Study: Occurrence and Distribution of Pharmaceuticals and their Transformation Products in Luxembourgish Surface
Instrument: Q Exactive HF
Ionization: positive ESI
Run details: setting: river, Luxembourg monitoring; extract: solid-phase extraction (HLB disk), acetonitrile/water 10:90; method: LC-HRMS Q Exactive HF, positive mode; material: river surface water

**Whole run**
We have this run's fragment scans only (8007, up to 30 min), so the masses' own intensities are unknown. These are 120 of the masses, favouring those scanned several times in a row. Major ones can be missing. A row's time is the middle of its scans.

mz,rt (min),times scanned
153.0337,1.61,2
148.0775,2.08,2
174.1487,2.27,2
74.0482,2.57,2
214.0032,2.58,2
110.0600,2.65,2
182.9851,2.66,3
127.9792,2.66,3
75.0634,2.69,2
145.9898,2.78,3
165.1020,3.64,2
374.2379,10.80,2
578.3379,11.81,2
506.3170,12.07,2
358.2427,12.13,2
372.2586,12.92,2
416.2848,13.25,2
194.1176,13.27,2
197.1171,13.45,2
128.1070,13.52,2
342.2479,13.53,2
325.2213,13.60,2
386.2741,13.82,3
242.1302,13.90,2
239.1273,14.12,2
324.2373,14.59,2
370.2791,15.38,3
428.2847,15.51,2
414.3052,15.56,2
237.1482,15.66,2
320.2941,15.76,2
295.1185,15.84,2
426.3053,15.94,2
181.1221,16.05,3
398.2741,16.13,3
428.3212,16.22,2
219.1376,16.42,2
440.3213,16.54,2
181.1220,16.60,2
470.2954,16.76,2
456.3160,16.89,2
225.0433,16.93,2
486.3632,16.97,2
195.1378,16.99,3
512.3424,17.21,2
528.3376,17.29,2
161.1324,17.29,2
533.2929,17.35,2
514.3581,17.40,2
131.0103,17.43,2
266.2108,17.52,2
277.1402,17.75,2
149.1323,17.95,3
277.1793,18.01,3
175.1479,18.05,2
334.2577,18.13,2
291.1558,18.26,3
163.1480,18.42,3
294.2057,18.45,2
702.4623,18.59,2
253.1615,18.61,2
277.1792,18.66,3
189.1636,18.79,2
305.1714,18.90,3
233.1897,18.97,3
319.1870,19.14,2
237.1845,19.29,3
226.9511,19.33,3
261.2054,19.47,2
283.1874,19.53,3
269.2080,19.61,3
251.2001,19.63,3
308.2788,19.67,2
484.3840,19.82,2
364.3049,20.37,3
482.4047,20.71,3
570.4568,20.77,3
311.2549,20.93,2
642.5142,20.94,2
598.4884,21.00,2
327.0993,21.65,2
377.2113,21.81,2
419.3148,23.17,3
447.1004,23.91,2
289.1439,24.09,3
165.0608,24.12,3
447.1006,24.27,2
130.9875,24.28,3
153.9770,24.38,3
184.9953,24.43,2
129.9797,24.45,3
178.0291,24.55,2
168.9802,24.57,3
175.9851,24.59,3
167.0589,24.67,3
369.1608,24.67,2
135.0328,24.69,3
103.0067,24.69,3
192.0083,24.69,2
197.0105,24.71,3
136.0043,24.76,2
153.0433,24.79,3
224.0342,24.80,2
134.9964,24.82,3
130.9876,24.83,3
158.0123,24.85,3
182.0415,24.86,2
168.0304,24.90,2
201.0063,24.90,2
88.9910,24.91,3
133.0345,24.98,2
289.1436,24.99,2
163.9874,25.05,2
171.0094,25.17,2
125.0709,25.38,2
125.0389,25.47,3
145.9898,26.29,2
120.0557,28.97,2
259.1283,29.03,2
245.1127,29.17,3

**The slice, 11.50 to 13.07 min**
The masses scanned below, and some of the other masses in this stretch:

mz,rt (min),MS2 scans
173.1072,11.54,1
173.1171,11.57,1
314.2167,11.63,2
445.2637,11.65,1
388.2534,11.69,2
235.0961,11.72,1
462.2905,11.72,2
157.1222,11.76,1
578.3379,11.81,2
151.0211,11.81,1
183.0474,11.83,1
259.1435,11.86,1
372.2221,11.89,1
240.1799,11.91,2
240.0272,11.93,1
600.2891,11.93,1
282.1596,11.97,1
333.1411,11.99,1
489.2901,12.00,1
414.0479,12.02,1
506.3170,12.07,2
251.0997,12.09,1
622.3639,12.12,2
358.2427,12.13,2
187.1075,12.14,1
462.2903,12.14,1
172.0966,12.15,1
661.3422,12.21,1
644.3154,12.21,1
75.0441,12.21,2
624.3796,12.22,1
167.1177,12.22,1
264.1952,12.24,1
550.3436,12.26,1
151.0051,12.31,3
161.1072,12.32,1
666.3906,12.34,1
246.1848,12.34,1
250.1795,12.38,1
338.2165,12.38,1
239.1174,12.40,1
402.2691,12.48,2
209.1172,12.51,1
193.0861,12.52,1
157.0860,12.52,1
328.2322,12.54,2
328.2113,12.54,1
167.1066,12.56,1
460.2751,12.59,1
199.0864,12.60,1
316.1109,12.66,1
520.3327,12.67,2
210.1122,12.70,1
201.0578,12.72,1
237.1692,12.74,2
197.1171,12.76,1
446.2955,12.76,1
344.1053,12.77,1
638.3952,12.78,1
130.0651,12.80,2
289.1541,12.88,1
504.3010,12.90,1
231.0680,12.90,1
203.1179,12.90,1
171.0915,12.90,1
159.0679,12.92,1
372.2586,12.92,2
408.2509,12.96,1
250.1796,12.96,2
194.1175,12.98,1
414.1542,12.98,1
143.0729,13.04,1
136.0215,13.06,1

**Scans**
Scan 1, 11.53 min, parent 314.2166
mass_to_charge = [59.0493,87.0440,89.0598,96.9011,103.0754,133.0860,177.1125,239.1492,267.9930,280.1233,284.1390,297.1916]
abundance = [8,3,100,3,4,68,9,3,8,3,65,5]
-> Ion C13H32NO7+, likely [M+NH4]+ of C13H28O7; structure open.
Peak formulas, by exact mass: 297.1916 = C13H29O7+ (NH3 lost); 133.0860 = C6H13O3+; 103.0754 = C5H11O2+; 89.0598 = C4H9O2+; 59.0493 = C3H7O+
Structure candidates for C13H28O7 [M+NH4]+, most likely first: hexaethylene glycol monomethyl ether, COCCOCCOCCOCCOCCOCCO 0.50; OCCCOCCOCCOCCOCCOCCO 0.05; not listed 0.45

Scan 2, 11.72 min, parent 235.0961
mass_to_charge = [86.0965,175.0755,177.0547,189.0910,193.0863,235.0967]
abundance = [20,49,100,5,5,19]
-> C13H15O4+ fits the precursor's mass; [M+H]+ of C13H14O4. Structure not assigned.
Peak formulas, by exact mass: 235.0967 = C13H15O4+ (precursor); 193.0863 = C11H13O3+ (C2H2O lost); 189.0910 = C12H13O2+ (CH2O2 lost); 177.0547 = C10H9O3+ (C3H6O lost); 175.0755 = C11H11O2+ (C2H4O2 lost)

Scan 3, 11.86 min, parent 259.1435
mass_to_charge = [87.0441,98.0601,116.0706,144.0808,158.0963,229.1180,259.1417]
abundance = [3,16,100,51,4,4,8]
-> Ion C15H19N2O2+, likely [M+H]+ of C15H18N2O2; structure open.
Peak formulas, by exact mass: 259.1417 = C15H19N2O2+ (precursor); 144.0808 = C10H10N+; 116.0706 = C5H10NO2+; 98.0601 = C5H8NO+
Structure candidates for C15H18N2O2 [M+H]+, most likely first: O=C(O)CCCN1CCc2c([nH]c3ccccc23)C1 (in silico) 0.17; not listed 0.83

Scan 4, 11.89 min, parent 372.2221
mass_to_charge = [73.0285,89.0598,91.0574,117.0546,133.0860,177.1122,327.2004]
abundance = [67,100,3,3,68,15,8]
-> Ion C15H34NO9+, likely [M+NH4]+ of C15H30O9; structure open. Class: Carboxylic acids and derivatives.
Peak formulas, by exact mass: 327.2004 = C14H31O8+ (CH3NO lost); 177.1122 = C8H17O4+; 133.0860 = C6H13O3+; 89.0598 = C4H9O2+; 73.0285 = C3H5O2+
Structure candidates for C15H30O9 [M+NH4]+, most likely first: O=COCCOCCOCCOCCOCCOCCOCCO (in silico) 0.22; O=C(O)CCOCCOCCOCCOCCOCCOCCO 0.05; not listed 0.73

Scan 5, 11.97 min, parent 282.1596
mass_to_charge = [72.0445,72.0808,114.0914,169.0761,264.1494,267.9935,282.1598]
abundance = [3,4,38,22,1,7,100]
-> Ion C17H20N3O+, likely [M+H]+ of C17H19N3O; structure open.
Peak formulas, by exact mass: 282.1598 = C17H20N3O+ (precursor); 169.0761 = C11H9N2+; 114.0914 = C6H12NO+; 72.0808 = C4H10N+; 72.0445 = C3H6NO+

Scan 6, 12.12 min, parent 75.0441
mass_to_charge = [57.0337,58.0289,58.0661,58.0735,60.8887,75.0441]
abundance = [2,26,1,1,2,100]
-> Ion C3H7O2+, likely [M+H]+ of C3H6O2; structure open.

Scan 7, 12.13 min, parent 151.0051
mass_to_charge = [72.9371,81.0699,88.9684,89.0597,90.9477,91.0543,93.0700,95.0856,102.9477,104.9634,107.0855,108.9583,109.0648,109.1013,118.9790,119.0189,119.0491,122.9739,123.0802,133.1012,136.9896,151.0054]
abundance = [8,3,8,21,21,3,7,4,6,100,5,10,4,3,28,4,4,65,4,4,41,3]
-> Reads as inorganic or metal-containing ion.

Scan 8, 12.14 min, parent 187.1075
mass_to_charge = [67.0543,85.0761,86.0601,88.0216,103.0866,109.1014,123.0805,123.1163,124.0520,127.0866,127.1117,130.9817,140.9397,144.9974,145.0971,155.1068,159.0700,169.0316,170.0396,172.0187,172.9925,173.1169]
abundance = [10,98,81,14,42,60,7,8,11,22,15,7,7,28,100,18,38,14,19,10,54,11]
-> [M+H]+ of C8H14N2O3; best candidate, uncertain: N-[2-(diacetylamino)ethyl]acetamide, CC(=O)NCCN(C(C)=O)C(C)=O.
Peak formulas, by exact mass: 145.0971 = C6H13N2O2+ (C2H2O lost); 127.0866 = C6H11N2O+ (C2H4O2 lost); 124.0520 = C7H8O2+•; 103.0866 = C4H11N2O+ (C4H4O2 lost); 86.0601 = C4H8NO+; 85.0761 = C4H9N2+; 67.0543 = C5H7+
Structure candidates for C8H14N2O3 [M+H]+, most likely first: N-[2-(diacetylamino)ethyl]acetamide, CC(=O)NCCN(C(C)=O)C(C)=O 0.63; not listed 0.37

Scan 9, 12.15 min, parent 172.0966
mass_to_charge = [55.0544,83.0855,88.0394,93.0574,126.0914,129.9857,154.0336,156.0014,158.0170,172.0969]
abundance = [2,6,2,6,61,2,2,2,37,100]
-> Composition C8H14NO3+; not identified further. Possibly formed in the source.
Peak formulas, by exact mass: 172.0969 = C8H14NO3+ (precursor); 126.0914 = C7H12NO+ (CH2O2 lost); 93.0574 = C6H7N+•; 83.0855 = C6H11+ (C2H3NO3 lost)

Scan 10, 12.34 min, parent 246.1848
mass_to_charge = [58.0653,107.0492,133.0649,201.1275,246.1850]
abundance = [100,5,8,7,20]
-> Desvenlafaxine, C16H25NO2, [M+H-H2O]+, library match (level 2). SMILES CN(C)CC(c1ccc(O)cc1)C1(O)CCCCC1. Class: Organic oxygen compounds / Organooxygen compounds.
Peak formulas, by exact mass: 246.1850 = C16H24NO+ (precursor); 201.1275 = C14H17O+ (C2H7N lost); 133.0649 = C9H9O+; 107.0492 = C7H7O+; 58.0653 = C3H8N+ dimethyliminium

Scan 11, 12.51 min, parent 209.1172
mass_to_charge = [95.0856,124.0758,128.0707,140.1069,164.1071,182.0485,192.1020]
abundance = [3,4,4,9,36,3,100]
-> Composition C12H17O3+; not identified further. A better scan would help confirm this. Much of the strong signal is not assigned to this ion.

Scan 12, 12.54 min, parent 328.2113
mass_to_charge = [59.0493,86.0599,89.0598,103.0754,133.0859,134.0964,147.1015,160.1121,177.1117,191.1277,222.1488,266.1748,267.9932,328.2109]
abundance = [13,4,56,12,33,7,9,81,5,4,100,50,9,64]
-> Composition C17H30NO5+; not identified further. Class: Benzene and substituted derivatives.
Peak formulas, by exact mass: 328.2109 = C17H30NO5+ (precursor); 266.1748 = C15H24NO3+ (C2H6O2 lost); 222.1488 = C13H20NO2+; 160.1121 = C11H14N+; 147.1015 = C7H15O3+; 134.0964 = C9H12N+; 103.0754 = C5H11O2+; 59.0493 = C3H7O+

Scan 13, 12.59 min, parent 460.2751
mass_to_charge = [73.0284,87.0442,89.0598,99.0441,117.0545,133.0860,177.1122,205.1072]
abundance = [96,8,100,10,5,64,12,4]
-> Ion C19H42NO11+, likely [M+NH4]+ of C19H38O11; structure open. Class: Carboxylic acids and derivatives.
Peak formulas, by exact mass: 177.1122 = C8H17O4+; 133.0860 = C6H13O3+; 117.0545 = C5H9O3+; 99.0441 = C5H7O2+; 89.0598 = C4H9O2+; 87.0442 = C4H7O2+; 73.0284 = C3H5O2+
Structure candidates for C19H38O11 [M+NH4]+, most likely first: O=COCCOCCOCCOCCOCCOCCOCCOCCOCCO (in silico) 0.21; not listed 0.79

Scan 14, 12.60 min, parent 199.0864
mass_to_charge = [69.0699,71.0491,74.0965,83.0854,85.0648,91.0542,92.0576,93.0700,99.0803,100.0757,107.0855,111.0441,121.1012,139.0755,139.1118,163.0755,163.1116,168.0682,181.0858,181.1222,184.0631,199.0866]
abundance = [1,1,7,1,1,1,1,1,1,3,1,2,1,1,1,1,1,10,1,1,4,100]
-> Ion C12H11N2O+, likely [M+H]+ of C12H10N2O; structure open.
Peak formulas, by exact mass: 199.0866 = C12H11N2O+ (precursor); 184.0631 = C11H8N2O+•; 168.0682 = C11H8N2+•; 91.0542 = C7H7+; 71.0491 = C4H7O+

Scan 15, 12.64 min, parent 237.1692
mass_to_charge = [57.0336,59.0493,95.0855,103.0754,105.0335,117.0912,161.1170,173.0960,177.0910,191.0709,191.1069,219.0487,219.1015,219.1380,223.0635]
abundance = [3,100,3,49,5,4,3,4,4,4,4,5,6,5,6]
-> Ion C11H25O5+, likely [M+H]+ of C11H24O5; structure open. Class: Organooxygen compounds.
Peak formulas, by exact mass: 103.0754 = C5H11O2+; 59.0493 = C3H7O+

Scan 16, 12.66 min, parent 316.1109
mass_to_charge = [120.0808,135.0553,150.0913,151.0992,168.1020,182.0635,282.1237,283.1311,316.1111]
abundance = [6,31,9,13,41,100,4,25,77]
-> [M+H]+ of C16H17N3O2S, probably 5-O-Desmethyl Omeprazole Sulfide, COc1c(C)cnc(CSc2nc3ccc(O)cc3[nH]2)c1C. Class: Benzimidazoles.
Peak formulas, by exact mass: 316.1111 = C16H18N3O2S+ (precursor); 283.1311 = C16H17N3O2+•; 182.0635 = C9H12NOS+ (*SCc1ncc(C)c(OC)c1C); 168.1020 = C9H14NO2+; 151.0992 = C9H13NO+•; 150.0913 = C9H12NO+ (*Cc1ncc(C)c(OC)c1C); 135.0553 = C7H7N2O+ (*c1nc2ccc(O)cc2[nH]1); 120.0808 = C8H10N+
Structure candidates for C16H17N3O2S [M+H]+, most likely first: 5-O-Desmethyl Omeprazole Sulfide, COc1c(C)cnc(CSc2nc3ccc(O)cc3[nH]2)c1C 0.77; not listed 0.23

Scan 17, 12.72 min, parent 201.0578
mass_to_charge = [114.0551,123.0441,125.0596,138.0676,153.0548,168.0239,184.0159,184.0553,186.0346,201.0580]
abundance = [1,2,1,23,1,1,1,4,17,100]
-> Ion C9H13O3S+, likely [M+H]+ of C9H12O3S; structure open.
Peak formulas, by exact mass: 201.0580 = C9H13O3S+ (precursor); 186.0346 = C8H10O3S+•; 184.0553 = C9H12O2S+•; 138.0676 = C8H10O2+•; 125.0596 = C7H9O2+ (C2H4OS lost); 123.0441 = C7H7O2+ (C2H6OS lost)

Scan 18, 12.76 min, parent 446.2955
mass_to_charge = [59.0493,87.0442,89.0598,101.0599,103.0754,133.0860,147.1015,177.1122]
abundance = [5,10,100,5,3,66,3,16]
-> Ion C19H44NO10+, likely [M+NH4]+ of C19H40O10; structure open. Class: Organooxygen compounds.
Peak formulas, by exact mass: 177.1122 = C8H17O4+; 133.0860 = C6H13O3+; 101.0599 = C5H9O2+; 89.0598 = C4H9O2+; 87.0442 = C4H7O2+; 59.0493 = C3H7O+
Structure candidates for C19H40O10 [M+NH4]+, most likely first: CC(O)COCCOCCOCCOCCOCCOCCOCCOCCO 0.27; CC(CO)OCCOCCOCCOCCOCCOCCOCCOCCO (in silico) 0.09; nonaethylene glycol monomethyl ether, COCCOCCOCCOCCOCCOCCOCCOCCOCCO 0.07; OCCCOCCOCCOCCOCCOCCOCCOCCOCCO (in silico) 0.04; not listed 0.53

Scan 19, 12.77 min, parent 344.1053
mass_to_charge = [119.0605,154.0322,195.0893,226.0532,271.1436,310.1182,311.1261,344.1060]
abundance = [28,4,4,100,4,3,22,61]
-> Ion C17H18N3O3S+, likely [M+H]+ of C17H17N3O3S; structure open. Class: Benzimidazoles.
Peak formulas, by exact mass: 344.1060 = C17H18N3O3S+ (precursor); 311.1261 = C17H17N3O3+•; 226.0532 = C10H12NO3S+; 119.0605 = C7H7N2+
Structure candidates for C17H17N3O3S [M+H]+, most likely first: Cc1c(OCCC(=O)O)ccnc1CSc1nc2ccccc2[nH]1 (in silico) 0.22; not listed 0.78

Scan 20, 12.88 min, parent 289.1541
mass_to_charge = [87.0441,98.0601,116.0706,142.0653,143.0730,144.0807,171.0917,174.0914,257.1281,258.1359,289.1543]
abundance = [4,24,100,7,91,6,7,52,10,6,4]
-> Ion C16H21N2O3+, likely [M+H]+ of C16H20N2O3; structure open. Class: Indoles and derivatives.
Peak formulas, by exact mass: 289.1543 = C16H21N2O3+ (precursor); 257.1281 = C15H17N2O2+ (CH4O lost); 174.0914 = C11H12NO+; 171.0917 = C11H11N2+; 144.0807 = C10H10N+; 143.0730 = C10H9N+•; 142.0653 = C10H8N+; 116.0706 = C5H10NO2+; 98.0601 = C5H8NO+; 87.0441 = C4H7O2+

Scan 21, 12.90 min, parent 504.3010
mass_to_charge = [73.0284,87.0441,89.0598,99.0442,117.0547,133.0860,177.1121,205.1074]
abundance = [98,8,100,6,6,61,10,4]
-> Ion C21H46NO12+, likely [M+NH4]+ of C21H42O12; structure open. Class: Carboxylic acids and derivatives.
Peak formulas, by exact mass: 177.1121 = C8H17O4+; 133.0860 = C6H13O3+; 117.0547 = C5H9O3+; 99.0442 = C5H7O2+; 89.0598 = C4H9O2+; 87.0441 = C4H7O2+; 73.0284 = C3H5O2+

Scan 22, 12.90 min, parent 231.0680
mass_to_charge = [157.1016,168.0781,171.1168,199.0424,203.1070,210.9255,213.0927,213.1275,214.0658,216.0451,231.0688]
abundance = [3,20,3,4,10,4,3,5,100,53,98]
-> Ion C10H15O4S+, likely [M+H]+ of C10H14O4S; structure open.
Peak formulas, by exact mass: 231.0688 = C10H15O4S+ (precursor); 216.0451 = C9H12O4S+•; 214.0658 = C10H14O3S+•; 199.0424 = C9H11O3S+ (CH4O lost); 168.0781 = C9H12O3+•
Structure candidates for C10H14O4S [M+H]+, most likely first: 1,2,3-trimethoxy-5-methylsulfinylbenzene, COc1cc(S(C)=O)cc(OC)c1OC 0.14; COc1cc(OC)c([S+](C)[O-])cc1OC (in silico) 0.09; COc1cc([S+](C)[O-])c(C)c(O)c1OC (in silico) 0.03; not listed 0.74

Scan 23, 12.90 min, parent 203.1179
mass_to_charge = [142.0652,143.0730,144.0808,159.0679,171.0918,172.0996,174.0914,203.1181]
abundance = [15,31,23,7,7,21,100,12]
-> [M+H]+ of C12H14N2O; best candidate, uncertain: 9-methoxy-1,2,3,4-tetrahydropyrido[3,4-b]indole, COn1c2c(c3ccccc31)CCNC2. Class: Indoles and derivatives.
Peak formulas, by exact mass: 203.1181 = C12H15N2O+ (precursor); 174.0914 = C11H12NO+ (CH3N lost); 172.0996 = C11H12N2+•; 171.0918 = C11H11N2+ (CH4O lost); 144.0808 = C10H10N+ (C2H5NO lost); 143.0730 = C10H9N+•; 142.0652 = C10H8N+ (C2H7NO lost)
Structure candidates for C12H14N2O [M+H]+, most likely first: 9-methoxy-1,2,3,4-tetrahydropyrido[3,4-b]indole, COn1c2c(c3ccccc31)CCNC2 0.63; not listed 0.37

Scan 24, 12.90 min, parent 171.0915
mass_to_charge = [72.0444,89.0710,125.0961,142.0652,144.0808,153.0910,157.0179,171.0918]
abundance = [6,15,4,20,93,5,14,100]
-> Ion C11H11N2+, likely [M+H]+ of C11H10N2; structure open.
Peak formulas, by exact mass: 171.0918 = C11H11N2+ (precursor); 144.0808 = C10H10N+ (HCN lost); 142.0652 = C10H8N+ (CH3N lost)

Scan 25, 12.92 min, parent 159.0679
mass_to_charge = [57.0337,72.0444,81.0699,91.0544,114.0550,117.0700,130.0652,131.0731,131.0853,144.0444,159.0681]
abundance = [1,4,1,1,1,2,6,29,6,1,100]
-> Precursor loses CO to 131.0731. Low-mass fragments fit 130.0652 C9H8N+, 117.0700 C9H9+, 81.0699 C6H9+.

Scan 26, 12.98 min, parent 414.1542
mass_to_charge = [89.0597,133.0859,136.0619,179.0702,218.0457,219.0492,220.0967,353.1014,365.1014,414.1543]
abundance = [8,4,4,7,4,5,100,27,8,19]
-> Noscapine, C22H23NO7, [M+H]+, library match (level 2). SMILES O1COc2cc3c(c(OC)c21)C(C1OC(=O)c2c1ccc(OC)c2OC)N(C)CC3. Class: Alkaloids and derivatives / Phthalide isoquinolines.
Peak formulas, by exact mass: 414.1543 = C22H24NO7+ (precursor); 365.1014 = C21H17O6+; 353.1014 = C20H17O6+ (C2H7NO lost); 220.0967 = C12H14NO3+ (*C1c2c(cc3c(c2OC)OCO3)CCN1C); 179.0702 = C10H11O3+

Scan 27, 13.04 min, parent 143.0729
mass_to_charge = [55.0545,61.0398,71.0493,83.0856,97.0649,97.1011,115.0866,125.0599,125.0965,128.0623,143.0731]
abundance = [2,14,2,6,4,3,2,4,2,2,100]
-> Unknown.

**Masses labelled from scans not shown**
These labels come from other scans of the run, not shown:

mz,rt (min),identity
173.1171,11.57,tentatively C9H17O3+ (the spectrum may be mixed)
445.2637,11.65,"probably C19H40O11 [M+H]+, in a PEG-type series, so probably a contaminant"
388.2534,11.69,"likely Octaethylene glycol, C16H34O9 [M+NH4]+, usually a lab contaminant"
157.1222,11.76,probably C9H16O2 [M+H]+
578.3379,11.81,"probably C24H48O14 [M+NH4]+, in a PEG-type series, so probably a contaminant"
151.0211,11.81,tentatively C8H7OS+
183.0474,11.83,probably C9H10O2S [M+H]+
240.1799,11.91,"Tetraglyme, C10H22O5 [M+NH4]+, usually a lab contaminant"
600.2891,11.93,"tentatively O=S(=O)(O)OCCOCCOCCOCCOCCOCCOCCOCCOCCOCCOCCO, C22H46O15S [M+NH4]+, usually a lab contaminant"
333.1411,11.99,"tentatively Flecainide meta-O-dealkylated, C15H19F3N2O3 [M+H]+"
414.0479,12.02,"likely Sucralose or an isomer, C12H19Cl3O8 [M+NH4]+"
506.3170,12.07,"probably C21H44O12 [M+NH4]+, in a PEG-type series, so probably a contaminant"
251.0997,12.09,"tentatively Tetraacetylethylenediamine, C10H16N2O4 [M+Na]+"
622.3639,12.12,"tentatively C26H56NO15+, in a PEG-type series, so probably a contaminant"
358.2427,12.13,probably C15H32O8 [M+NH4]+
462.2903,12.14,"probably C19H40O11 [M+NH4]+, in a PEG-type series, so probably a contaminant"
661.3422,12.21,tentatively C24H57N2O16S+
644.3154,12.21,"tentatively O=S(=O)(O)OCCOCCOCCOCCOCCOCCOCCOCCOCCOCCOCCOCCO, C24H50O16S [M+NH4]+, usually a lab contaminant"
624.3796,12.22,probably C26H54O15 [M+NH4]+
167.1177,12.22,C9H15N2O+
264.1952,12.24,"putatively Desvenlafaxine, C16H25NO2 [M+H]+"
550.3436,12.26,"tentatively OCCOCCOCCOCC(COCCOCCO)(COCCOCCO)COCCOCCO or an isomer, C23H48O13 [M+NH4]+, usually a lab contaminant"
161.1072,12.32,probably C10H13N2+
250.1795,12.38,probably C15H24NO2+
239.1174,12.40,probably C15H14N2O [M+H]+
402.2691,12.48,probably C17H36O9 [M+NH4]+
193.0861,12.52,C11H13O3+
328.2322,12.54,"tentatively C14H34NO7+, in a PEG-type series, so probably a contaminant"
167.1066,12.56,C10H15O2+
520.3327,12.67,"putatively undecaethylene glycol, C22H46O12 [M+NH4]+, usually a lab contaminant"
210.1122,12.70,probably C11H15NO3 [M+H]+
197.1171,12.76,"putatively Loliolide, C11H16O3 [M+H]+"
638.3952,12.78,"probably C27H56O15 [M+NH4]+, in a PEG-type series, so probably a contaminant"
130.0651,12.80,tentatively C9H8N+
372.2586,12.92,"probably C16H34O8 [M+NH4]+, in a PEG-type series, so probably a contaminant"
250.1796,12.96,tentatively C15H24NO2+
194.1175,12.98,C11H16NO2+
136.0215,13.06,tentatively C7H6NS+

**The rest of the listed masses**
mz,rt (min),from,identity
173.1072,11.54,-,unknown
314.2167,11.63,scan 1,probably C13H28O7 [M+NH4]+
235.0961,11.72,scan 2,probably C13H14O4 [M+H]+
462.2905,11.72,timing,"probably [M+NH4]+ of the molecule that gives 445.2637 (C19H40O11), in a PEG-type series, so probably a contaminant"
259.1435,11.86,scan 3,probably C15H18N2O2 [M+H]+
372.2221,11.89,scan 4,"probably C15H30O9 [M+NH4]+, in a PEG-type series, so probably a contaminant"
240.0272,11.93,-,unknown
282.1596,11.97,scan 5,probably C17H19N3O [M+H]+
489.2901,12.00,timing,"probably [M+H]+ of the molecule that gives 506.3170 (C21H44O12), in a PEG-type series, so probably a contaminant"
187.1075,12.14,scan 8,"tentatively N-[2-(diacetylamino)ethyl]acetamide, C8H14N2O3 [M+H]+"
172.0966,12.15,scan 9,C8H14NO3+
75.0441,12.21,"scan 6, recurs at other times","probably C3H6O2 [M+H]+ (perhaps background, or a peak's tail)"
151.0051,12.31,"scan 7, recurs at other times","probably an inorganic or metal-containing ion (perhaps background, or a peak's tail)"
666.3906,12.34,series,"likely a PEG-type polymer or detergent, one of a series with steps of C2H4O"
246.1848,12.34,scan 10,"putatively Desvenlafaxine, C16H25NO2 [M+H-H2O]+"
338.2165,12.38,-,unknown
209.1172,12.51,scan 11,probably C12H17O3+ (the spectrum may be mixed)
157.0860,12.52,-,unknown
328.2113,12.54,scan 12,C17H30NO5+
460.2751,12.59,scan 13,"probably C19H38O11 [M+NH4]+, in a PEG-type series, so probably a contaminant"
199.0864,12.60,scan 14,probably C12H10N2O [M+H]+
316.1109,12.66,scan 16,"likely 5-O-Desmethyl Omeprazole Sulfide, C16H17N3O2S [M+H]+"
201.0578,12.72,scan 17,probably C9H12O3S [M+H]+
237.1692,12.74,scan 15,probably C11H24O5 [M+H]+
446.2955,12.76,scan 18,probably C19H40O10 [M+NH4]+
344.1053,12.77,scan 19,probably C17H17N3O3S [M+H]+
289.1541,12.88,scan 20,probably C16H20N2O3 [M+H]+
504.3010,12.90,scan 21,"probably C21H42O12 [M+NH4]+, in a PEG-type series, so probably a contaminant"
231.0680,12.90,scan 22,probably C10H14O4S [M+H]+
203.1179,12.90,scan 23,"tentatively 9-methoxy-1,2,3,4-tetrahydropyrido[3,4-b]indole, C12H14N2O [M+H]+"
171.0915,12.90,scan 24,probably C11H10N2 [M+H]+
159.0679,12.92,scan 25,unknown
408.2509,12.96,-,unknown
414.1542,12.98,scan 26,"putatively Noscapine, C22H23NO7 [M+H]+"
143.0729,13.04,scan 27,unknown

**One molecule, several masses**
- At 11.65 min, 2 masses probably come from one molecule, C19H40O11, in a PEG-type series, so probably a contaminant: 445.2637 [M+H]+ and 462.2905 [M+NH4]+.
- At 12.07 min, 2 masses probably come from one molecule, C21H44O12, in a PEG-type series, so probably a contaminant: 506.3170 [M+NH4]+ and 489.2901 [M+H]+.